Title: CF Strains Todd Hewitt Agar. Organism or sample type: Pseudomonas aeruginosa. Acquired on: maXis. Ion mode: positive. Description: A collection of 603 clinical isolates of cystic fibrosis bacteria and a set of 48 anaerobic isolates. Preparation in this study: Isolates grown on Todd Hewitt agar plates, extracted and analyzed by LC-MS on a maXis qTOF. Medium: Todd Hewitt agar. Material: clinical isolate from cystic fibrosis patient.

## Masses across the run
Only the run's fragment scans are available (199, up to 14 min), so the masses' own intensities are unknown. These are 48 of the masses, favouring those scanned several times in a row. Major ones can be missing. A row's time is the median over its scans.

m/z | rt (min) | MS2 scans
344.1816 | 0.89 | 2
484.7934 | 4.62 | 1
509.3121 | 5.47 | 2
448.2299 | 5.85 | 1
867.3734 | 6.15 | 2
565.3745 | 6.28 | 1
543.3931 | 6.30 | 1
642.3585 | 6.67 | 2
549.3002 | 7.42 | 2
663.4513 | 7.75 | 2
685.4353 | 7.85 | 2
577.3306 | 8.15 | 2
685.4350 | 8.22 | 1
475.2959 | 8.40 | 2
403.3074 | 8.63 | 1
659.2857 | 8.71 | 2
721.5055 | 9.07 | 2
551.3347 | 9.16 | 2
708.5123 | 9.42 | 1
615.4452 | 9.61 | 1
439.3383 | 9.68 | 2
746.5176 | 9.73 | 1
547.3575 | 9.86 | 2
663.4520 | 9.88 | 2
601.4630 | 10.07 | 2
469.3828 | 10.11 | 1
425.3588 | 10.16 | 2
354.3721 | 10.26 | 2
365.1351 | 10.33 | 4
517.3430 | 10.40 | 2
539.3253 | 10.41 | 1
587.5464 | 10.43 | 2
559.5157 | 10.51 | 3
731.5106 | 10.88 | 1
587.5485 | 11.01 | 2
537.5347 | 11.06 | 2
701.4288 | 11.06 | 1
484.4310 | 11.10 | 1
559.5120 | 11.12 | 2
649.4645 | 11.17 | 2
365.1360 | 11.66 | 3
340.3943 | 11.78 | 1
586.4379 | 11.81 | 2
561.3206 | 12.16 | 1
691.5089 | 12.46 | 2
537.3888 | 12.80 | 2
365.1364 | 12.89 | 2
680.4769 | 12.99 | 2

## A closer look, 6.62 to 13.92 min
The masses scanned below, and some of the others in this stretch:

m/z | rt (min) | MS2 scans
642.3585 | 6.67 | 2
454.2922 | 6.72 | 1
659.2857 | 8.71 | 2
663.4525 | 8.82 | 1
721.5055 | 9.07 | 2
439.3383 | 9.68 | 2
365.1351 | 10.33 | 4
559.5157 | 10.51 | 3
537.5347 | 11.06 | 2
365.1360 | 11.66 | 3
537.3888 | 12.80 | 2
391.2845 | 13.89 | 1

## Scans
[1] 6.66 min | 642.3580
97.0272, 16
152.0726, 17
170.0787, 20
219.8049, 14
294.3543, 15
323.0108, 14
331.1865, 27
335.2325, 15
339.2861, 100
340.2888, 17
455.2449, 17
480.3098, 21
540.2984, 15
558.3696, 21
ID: Formula C33H45F2N7O4 ([M+H]+), rings plus double bonds: 14. No structure assigned.
Annotated peaks: m/z 97.0272 C5H5O2+

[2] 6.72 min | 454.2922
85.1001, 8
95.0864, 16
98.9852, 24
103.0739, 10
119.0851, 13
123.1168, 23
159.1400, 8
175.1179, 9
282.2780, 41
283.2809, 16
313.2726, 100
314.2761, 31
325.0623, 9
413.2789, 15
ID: Fragments are those of a lysophosphatidylethanolamine. Mass fits LPE 16:0, C21H44NO7P, as [M+H]+.
Annotated peaks: m/z 313.2726 C19H37O3+ (C2H8NO4P lost); m/z 282.2780 C18H36NO+ (C3H9O6P lost); m/z 123.1168 C9H15+; m/z 119.0851 C9H11+; m/z 103.0739 C5H11O2+; m/z 98.9852 H4O4P+; m/z 95.0864 C7H11+; m/z 85.1001 C6H13+

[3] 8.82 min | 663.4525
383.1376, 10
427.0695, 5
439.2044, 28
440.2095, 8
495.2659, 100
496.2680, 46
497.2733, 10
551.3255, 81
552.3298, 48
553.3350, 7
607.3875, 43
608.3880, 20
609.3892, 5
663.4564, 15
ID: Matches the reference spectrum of Tris(2,4-di-tert-butylphenyl)phosphate. Formula C42H63O4P, ion [M+H]+, structure CC(C)(C)c1ccc(OP(=O)(Oc2ccc(C(C)(C)C)cc2C(C)(C)C)Oc2ccc(C(C)(C)C)cc2C(C)(C)C)c(C(C)(C)C)c1. Stereochemistry is not determined. (Organic acids and derivatives / Organic phosphoric acids and derivatives).
Annotated peaks: m/z 663.4564 C42H64O4P+ precursor; m/z 607.3875 C38H56O4P+ (C4H8 lost); m/z 551.3255 C34H48O4P+ (C8H16 lost); m/z 495.2659 C30H40O4P+ (C12H24 lost); m/z 439.2044 C26H32O4P+; m/z 383.1376 C22H24O4P+

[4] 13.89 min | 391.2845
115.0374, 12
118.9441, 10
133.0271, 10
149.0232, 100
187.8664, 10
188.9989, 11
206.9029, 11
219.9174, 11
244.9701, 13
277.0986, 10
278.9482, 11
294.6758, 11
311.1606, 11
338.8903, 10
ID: Composition C24H39O4+; not identified further.
Annotated peaks: m/z 149.0232 C8H5O3+; m/z 133.0271 C8H5O2+; m/z 115.0374 C5H7O3+

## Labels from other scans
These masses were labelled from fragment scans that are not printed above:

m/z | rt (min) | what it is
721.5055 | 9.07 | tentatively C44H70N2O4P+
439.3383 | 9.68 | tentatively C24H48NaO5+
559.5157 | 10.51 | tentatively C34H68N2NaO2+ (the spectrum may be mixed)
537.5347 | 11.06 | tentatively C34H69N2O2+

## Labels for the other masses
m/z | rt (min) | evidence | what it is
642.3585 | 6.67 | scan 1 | probably C33H45F2N7O4 [M+H]+
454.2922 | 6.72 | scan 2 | LPE 16:0, C21H44NO7P [M+H]+
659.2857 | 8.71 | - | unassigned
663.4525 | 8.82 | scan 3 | putatively Tris(2,4-di-tert-butylphenyl)phosphate, C42H63O4P [M+H]+, usually a lab contaminant
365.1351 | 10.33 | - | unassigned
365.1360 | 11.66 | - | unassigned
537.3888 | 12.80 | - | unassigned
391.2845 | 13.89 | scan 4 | C24H39O4+